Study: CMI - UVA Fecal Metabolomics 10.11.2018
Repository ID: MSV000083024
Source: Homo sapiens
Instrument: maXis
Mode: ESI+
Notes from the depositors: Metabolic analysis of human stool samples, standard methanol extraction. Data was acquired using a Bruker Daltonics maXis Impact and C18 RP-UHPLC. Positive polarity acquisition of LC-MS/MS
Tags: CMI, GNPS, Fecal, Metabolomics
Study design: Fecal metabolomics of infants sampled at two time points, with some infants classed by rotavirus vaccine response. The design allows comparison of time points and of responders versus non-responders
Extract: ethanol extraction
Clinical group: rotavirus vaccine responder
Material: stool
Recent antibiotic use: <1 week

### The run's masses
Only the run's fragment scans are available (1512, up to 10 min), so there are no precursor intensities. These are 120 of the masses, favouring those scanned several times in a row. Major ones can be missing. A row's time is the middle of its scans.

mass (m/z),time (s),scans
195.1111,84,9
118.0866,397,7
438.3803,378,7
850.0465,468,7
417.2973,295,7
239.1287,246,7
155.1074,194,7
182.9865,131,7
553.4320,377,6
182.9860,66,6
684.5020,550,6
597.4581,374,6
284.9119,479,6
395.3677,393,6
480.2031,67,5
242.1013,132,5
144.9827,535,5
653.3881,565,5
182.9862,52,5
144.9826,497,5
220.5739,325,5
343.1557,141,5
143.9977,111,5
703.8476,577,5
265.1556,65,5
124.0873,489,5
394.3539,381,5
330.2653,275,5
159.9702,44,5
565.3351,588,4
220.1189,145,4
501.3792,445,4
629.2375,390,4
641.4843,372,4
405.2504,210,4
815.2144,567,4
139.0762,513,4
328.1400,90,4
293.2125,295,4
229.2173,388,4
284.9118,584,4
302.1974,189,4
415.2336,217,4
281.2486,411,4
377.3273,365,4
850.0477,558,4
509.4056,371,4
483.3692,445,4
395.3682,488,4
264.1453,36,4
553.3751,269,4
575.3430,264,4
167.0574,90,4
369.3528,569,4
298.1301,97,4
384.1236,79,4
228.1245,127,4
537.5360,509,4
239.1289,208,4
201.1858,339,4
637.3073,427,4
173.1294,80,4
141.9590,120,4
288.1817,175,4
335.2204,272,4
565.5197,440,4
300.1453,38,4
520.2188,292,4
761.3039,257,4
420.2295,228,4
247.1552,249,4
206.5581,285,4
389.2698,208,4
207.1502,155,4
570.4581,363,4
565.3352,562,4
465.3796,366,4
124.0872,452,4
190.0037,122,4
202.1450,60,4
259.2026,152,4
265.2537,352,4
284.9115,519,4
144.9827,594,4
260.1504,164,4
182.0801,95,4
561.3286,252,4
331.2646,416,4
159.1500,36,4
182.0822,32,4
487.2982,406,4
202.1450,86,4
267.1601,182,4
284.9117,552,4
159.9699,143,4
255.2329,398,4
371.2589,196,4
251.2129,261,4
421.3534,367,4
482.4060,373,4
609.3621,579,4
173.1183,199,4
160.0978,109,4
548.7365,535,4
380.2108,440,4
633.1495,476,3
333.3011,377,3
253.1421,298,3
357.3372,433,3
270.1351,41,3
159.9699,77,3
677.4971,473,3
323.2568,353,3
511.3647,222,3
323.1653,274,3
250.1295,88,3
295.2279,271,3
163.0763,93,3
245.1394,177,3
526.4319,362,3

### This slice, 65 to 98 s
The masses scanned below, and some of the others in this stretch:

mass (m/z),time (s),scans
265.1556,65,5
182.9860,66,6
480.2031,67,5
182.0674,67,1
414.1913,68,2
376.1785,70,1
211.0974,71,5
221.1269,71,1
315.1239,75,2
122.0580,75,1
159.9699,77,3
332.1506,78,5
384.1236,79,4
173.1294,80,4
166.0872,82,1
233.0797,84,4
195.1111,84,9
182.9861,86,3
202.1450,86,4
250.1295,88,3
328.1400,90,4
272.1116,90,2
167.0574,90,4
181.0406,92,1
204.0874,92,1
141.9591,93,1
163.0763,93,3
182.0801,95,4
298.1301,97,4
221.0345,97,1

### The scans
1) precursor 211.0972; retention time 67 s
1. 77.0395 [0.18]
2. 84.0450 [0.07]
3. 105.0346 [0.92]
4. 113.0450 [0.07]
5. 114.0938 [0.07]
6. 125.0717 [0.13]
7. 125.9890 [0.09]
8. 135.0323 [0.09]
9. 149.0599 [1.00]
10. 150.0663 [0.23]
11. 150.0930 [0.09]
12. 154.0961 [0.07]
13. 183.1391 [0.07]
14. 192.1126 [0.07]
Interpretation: Likely formula C11H14O4 ([M+H]+, ion C11H15O4+). Estimated probability 0.89. Class: Benzene and substituted derivatives.
Peaks:
  m/z 77.0395 C6H5+
  m/z 105.0346 C7H5O+
  m/z 149.0599 C9H9O2+ (loss of C2H6O2)
Possible structures for C11H14O4 [M+H]+ (probability):
  2-(2-Hydroxyethoxy)ethyl benzoate, O=C(OCCOCCO)c1ccccc1, p=39%
  2-(methoxymethoxy)ethyl benzoate, COCOCCOC(=O)c1ccccc1, p=15%
  none of these, p=46%

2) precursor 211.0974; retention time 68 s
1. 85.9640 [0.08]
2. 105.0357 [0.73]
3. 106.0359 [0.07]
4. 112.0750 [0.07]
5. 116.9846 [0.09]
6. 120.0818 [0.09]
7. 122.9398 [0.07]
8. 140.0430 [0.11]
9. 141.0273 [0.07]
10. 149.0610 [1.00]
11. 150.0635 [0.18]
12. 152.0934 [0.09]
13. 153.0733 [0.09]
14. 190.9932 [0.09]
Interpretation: Ion formula C11H15O4+; adduct and structure open. This scan alone may not settle the call.

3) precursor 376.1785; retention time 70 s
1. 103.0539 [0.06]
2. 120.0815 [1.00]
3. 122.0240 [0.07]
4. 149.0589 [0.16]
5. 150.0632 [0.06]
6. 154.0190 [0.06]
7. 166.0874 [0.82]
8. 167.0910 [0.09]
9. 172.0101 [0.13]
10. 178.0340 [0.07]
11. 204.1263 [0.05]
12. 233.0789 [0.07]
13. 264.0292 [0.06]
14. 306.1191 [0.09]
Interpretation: Likely formula C20H25NO6 ([M+H]+, ion C20H26NO6+). This scan alone may not settle the call. Estimated probability 0.74.
Peaks:
  m/z 103.0539 C8H7+
  m/z 120.0815 C8H10N+
  m/z 122.0240 C6H4NO2+
  m/z 166.0874 C9H12NO2+

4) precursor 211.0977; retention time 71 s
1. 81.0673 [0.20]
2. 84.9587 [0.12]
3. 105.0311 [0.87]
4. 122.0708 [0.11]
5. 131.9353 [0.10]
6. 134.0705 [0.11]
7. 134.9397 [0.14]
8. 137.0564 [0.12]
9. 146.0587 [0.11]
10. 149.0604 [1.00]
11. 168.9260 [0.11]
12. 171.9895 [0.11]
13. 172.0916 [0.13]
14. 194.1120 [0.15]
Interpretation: Likely formula C11H14O4 ([M+H]+, ion C11H15O4+). Much of the strong signal is not assigned to this ion.

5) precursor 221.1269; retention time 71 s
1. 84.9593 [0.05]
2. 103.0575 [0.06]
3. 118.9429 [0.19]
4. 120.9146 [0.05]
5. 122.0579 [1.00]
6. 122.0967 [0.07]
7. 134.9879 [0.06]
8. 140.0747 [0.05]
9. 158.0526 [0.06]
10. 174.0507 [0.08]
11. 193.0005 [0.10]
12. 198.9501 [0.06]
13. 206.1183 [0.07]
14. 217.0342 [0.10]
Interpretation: Ion formula C10H18N2NaO2+; adduct and structure open. This scan alone may not settle the call. Estimated probability 0.96.
Peaks:
  m/z 122.0579 C5H9NNaO+ (loss of C5H9NO)
  m/z 122.0967 C8H12N+ (loss of C2H6NNaO2)

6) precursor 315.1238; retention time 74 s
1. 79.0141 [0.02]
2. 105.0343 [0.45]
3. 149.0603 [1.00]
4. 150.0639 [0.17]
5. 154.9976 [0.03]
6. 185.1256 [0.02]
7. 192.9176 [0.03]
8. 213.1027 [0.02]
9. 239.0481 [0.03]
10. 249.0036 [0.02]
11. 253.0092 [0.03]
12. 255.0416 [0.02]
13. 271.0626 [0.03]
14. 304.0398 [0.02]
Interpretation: [M+H]+ of C18H18O5, probably Diethylene glycol dibenzoate, O=C(OCCOCCOC(=O)c1ccccc1)c1ccccc1. This scan alone may not settle the call. Estimated probability 0.87.
Peaks:
  m/z 105.0343 C7H5O+ benzoyl
  m/z 149.0603 C9H9O2+ (*CCOC(=O)c1ccccc1)
Possible structures for C18H18O5 [M+H]+ (probability):
  Diethylene glycol dibenzoate, O=C(OCCOCCOC(=O)c1ccccc1)c1ccccc1, p=87%
  none of these, p=13%

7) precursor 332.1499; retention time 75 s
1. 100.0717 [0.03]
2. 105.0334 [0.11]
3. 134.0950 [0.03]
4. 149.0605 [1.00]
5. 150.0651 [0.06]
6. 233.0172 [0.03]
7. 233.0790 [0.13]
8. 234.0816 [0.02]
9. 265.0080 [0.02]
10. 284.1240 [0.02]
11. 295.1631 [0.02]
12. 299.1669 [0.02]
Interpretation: [M+NH4]+ of C18H18O5, probably Diethylene glycol dibenzoate, O=C(OCCOCCOC(=O)c1ccccc1)c1ccccc1. Estimated probability 0.89. Class: Benzene and substituted derivatives. This scan alone may not settle the call.
Peaks:
  m/z 105.0334 C7H5O+ benzoyl
  m/z 149.0605 C9H9O2+ (*CCOC(=O)c1ccccc1)
Possible structures for C18H18O5 [M+NH4]+ (probability):
  Diethylene glycol dibenzoate, O=C(OCCOCCOC(=O)c1ccccc1)c1ccccc1, p=89%
  none of these, p=11%

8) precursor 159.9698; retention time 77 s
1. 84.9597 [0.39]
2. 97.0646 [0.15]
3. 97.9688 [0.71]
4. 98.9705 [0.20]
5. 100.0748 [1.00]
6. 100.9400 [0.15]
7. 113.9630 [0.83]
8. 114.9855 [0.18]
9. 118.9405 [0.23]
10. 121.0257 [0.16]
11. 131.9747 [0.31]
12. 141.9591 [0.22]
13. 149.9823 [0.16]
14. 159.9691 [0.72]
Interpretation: Reads as inorganic or metal-containing ion. Estimated probability 0.65.

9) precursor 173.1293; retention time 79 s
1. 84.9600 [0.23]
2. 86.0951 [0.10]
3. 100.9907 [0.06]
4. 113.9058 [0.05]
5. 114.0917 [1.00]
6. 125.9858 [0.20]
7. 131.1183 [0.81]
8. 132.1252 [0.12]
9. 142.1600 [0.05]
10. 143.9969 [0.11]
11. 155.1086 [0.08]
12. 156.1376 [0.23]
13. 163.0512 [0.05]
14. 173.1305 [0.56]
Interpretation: Losses from the precursor: C2H2O to 131.1183. Fragments with one fitting formula: 131.1183 C6H15N2O+, 114.0917 C6H12NO+. Ranked ion formulas (unconfirmed): C8H17N2O2+ 0.11. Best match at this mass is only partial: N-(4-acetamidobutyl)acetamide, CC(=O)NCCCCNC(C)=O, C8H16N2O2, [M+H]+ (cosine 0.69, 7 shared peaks).

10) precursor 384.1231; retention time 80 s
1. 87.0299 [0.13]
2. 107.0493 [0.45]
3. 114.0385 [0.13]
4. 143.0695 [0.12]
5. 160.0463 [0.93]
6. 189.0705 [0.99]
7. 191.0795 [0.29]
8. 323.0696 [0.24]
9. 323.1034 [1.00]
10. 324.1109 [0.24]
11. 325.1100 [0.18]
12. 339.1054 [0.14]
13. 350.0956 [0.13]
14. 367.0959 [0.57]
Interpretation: Losses from the precursor: NH3 to 367.0959. Fragments with one fitting formula: 107.0493 C7H7O+.

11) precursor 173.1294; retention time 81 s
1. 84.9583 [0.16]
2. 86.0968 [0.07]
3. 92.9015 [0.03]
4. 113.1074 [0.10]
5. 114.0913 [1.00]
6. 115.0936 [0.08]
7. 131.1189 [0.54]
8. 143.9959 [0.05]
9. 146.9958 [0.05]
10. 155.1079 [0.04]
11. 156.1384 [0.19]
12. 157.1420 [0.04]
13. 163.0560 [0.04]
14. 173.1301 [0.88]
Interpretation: Likely formula C8H16N2O2 ([M+H]+, ion C8H17N2O2+). Estimated probability 0.92. Class: Carboxylic acids and derivatives.
Peaks:
  m/z 86.0968 C5H12N+ (loss of C3H5NO2)
  m/z 113.1074 C6H13N2+ (loss of C2H4O2)
  m/z 114.0913 C6H12NO+ (loss of C2H5NO)
  m/z 131.1189 C6H15N2O+ (loss of C2H2O)
  m/z 173.1301 C8H17N2O2+ precursor
Possible structures for C8H16N2O2 [M+H]+ (probability):
  N-(4-acetamidobutyl)acetamide, CC(=O)NCCCCNC(C)=O, p=27%
  none of these, p=73%

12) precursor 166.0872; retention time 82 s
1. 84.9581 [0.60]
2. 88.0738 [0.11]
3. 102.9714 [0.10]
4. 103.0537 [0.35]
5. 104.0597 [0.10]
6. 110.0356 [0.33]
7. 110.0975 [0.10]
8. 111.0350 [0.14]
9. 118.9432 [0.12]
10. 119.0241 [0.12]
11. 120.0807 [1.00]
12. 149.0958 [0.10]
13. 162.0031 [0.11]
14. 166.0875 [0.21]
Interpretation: Likely formula C9H11NO2 ([M+H]+, ion C9H12NO2+). Estimated probability 0.91.
Peaks:
  m/z 103.0537 C8H7+ (loss of CH5NO2)
  m/z 110.0356 C6H6O2+•
  m/z 110.0975 C7H12N+ (loss of C2O2)
  m/z 120.0807 C8H10N+ (loss of CH2O2)
  m/z 166.0875 C9H12NO2+ precursor
Possible structures (probability):
  Phenylalanine, NC(Cc1ccccc1)C(=O)O as [M+H]+, p=9%
  Cinnamic acid, O=C(O)C=Cc1ccccc1 as [M+NH4]+, p=4%
  none of these, p=87%

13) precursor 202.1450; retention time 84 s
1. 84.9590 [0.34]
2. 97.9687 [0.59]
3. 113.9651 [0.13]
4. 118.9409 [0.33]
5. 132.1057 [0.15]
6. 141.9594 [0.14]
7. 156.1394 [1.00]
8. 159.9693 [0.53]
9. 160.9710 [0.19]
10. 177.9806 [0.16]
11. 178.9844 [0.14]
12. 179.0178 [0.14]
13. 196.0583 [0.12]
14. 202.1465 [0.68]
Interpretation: Losses from the precursor: CH2O2 to 156.1394. Fragments with one fitting formula: 156.1394 C9H18NO+.

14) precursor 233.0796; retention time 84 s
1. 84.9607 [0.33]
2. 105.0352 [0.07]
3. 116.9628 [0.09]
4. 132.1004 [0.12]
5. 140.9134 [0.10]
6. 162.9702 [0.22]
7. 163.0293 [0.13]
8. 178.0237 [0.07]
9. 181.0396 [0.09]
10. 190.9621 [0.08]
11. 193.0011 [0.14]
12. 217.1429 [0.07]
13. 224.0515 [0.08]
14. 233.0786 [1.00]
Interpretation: Ion formula C11H14NaO4+; adduct and structure open. Another ion of the same compound would help confirm this. Much of the strong signal is not assigned to this ion.

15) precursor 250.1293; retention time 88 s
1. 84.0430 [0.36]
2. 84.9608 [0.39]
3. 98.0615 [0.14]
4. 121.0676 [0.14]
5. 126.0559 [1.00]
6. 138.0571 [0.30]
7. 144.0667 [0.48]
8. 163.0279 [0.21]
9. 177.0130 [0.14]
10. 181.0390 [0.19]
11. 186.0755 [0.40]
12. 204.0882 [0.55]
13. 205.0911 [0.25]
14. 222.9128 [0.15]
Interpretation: Ion formula C10H20NO6+; adduct and structure open.

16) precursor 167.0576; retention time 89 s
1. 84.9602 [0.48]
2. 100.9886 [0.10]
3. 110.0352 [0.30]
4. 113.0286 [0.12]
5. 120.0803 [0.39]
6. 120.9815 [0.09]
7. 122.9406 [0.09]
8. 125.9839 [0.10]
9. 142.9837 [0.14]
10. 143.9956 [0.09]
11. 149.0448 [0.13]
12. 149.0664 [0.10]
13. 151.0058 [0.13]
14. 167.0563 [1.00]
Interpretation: Tentative composition C6H7N4O2+. This scan alone may not settle the call.

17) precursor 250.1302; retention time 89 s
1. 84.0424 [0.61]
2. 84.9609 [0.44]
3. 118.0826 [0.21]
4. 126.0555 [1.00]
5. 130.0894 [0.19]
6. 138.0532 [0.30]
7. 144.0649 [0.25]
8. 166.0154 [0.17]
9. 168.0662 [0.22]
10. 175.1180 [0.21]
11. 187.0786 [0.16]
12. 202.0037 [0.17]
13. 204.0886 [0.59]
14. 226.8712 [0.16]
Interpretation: Ion formula C10H20NO6+; adduct and structure open. This scan alone may not settle the call.

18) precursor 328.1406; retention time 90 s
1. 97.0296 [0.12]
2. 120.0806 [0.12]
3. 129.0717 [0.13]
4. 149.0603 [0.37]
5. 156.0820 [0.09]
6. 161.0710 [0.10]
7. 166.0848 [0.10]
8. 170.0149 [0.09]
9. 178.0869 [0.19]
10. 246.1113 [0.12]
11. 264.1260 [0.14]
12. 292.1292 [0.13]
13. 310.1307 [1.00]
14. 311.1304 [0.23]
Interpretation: Ion formula C15H22NO7+; adduct and structure open. This scan alone may not settle the call. Estimated probability 0.97.
Peaks:
  m/z 97.0296 C5H5O2+
  m/z 120.0806 C8H10N+
  m/z 149.0603 C9H9O2+
  m/z 156.0820 C11H10N+
  m/z 178.0869 C10H12NO2+
  m/z 310.1307 C15H20NO6+ (loss of H2O)

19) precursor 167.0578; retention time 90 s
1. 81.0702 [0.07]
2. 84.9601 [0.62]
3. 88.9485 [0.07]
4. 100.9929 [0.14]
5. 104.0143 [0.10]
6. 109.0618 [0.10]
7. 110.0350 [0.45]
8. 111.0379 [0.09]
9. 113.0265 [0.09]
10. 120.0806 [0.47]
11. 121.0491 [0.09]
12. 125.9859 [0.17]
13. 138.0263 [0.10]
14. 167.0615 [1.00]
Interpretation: Losses from the precursor: 3 H2O to 113.0265. Fragments with one fitting formula: 110.0350 C4H4N3O+.

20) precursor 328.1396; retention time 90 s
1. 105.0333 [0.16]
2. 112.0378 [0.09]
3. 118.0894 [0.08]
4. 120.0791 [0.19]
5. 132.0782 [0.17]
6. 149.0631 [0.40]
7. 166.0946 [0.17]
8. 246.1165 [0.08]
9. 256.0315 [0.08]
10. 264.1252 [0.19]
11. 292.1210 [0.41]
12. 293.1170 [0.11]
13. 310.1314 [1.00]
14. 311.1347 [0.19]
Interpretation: Tentative composition C15H22NO7+.

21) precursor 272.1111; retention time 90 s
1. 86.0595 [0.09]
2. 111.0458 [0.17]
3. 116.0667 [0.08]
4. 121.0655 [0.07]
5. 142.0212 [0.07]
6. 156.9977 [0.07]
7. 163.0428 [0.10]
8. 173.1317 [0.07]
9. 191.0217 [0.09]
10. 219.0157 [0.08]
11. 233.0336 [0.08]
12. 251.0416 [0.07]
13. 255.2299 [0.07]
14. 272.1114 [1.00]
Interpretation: Ion formula C10H19NNaO6+; adduct and structure open. Another ion of the same compound would help confirm this.

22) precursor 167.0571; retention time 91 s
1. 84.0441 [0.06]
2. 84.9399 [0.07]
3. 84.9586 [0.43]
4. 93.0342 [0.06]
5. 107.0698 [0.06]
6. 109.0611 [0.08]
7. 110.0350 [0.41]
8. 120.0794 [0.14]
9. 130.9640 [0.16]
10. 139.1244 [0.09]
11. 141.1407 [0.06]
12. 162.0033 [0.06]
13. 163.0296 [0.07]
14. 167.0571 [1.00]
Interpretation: Tentative composition C6H7N4O2+.

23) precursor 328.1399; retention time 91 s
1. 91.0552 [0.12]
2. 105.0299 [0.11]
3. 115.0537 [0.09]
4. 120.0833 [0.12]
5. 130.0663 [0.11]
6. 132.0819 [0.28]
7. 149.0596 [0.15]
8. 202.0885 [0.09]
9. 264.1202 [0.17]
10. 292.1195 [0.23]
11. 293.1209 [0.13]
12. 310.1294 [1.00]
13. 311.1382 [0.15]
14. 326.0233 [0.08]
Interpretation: Ion formula C15H22NO7+; adduct and structure open. Estimated probability 0.99.
Peaks:
  m/z 91.0552 C7H7+
  m/z 115.0537 C9H7+
  m/z 130.0663 C9H8N+
  m/z 132.0819 C9H10N+
  m/z 149.0596 C9H9O2+
  m/z 292.1195 C15H18NO5+ (loss of 2 H2O)
  m/z 310.1294 C15H20NO6+ (loss of H2O)
  m/z 311.1382 C15H21NO6+•

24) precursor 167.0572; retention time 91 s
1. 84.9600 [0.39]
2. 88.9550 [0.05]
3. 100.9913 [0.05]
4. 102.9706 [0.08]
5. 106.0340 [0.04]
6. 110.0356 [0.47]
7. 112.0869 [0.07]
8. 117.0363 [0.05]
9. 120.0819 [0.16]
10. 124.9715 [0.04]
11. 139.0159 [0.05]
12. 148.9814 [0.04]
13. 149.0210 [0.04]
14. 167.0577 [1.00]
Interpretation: Tentatively 1-Methylxanthine, Cn1c(=O)[nH]c2nc[nH]c2c1=O (C6H6N4O2, [M+H]+).

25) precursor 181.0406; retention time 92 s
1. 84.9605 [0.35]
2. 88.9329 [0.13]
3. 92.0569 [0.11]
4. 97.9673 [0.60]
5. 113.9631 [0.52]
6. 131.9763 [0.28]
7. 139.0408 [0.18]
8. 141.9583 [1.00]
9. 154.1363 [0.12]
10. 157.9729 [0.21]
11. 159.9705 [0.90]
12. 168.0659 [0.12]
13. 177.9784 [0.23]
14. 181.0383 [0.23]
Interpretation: Unknown.

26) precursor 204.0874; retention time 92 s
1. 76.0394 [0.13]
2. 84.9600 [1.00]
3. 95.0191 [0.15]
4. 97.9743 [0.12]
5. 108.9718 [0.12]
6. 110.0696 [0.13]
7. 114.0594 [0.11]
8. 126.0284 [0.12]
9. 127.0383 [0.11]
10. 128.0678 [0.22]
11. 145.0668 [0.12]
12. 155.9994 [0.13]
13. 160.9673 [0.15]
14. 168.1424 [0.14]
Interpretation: Tentative composition C8H14NO5+. Possibly formed in the source. Much of the strong signal is not assigned to this ion.

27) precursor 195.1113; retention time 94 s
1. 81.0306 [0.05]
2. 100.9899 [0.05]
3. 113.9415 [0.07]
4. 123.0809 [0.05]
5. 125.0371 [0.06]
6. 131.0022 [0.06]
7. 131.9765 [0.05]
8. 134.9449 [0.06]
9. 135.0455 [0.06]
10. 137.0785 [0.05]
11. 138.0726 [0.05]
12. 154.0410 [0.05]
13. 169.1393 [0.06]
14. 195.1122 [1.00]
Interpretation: This mass peaks at the same time as that of scan 11, and together they fit one molecule, C8H16N2O2, as [M+H]+ there and [M+Na]+ here. The ion is then C8H16N2NaO2+.

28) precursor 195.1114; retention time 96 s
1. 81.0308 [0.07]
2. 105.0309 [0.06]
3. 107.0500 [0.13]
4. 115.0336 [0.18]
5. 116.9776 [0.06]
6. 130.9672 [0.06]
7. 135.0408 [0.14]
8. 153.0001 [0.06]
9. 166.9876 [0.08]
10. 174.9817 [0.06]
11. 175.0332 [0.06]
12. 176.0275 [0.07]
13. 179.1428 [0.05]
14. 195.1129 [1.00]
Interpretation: This mass peaks at the same time as that of scan 11, and together they fit one molecule, C8H16N2O2, as [M+H]+ there and [M+Na]+ here. From this scan alone: Unknown.

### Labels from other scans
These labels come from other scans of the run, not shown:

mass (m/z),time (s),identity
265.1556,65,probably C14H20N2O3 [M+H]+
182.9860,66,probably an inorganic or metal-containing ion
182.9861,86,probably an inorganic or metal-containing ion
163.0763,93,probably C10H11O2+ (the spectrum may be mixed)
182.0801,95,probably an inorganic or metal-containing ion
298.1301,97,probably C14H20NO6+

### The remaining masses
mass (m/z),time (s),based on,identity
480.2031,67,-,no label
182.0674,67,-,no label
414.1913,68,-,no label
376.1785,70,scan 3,probably C20H25NO6 [M+H]+
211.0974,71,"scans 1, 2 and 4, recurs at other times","probably C11H14O4 [M+H]+ (perhaps background, or a peak's tail)"
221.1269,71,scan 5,probably C10H18N2NaO2+
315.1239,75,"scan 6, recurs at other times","likely Diethylene glycol dibenzoate, C18H18O5 [M+H]+, usually a lab contaminant (perhaps background, or a peak's tail)"
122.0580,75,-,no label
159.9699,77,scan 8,probably an inorganic or metal-containing ion
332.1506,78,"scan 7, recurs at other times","likely Diethylene glycol dibenzoate, C18H18O5 [M+NH4]+, usually a lab contaminant (perhaps background, or a peak's tail)"
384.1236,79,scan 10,no label
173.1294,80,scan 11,probably C8H16N2O2 [M+H]+
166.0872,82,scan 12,probably C9H11NO2 [M+H]+
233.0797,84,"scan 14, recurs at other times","probably C11H14NaO4+ (the spectrum may be mixed) (perhaps background, or a peak's tail)"
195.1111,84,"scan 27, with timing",probably [M+Na]+ of the molecule that gives 173.1294 (C8H16N2O2)
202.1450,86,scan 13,no label
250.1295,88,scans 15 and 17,probably C10H20NO6+
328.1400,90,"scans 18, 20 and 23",probably C15H22NO7+
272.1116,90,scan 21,probably C10H19NNaO6+
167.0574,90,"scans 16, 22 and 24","tentatively 1-Methylxanthine, C6H6N4O2 [M+H]+"
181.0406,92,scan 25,no label
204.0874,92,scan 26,tentatively C8H14NO5+ (the spectrum may be mixed)
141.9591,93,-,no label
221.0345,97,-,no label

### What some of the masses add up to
- At 80 s, 2 masses probably come from one molecule, C8H16N2O2: 173.1294 [M+H]+ and 195.1111 [M+Na]+.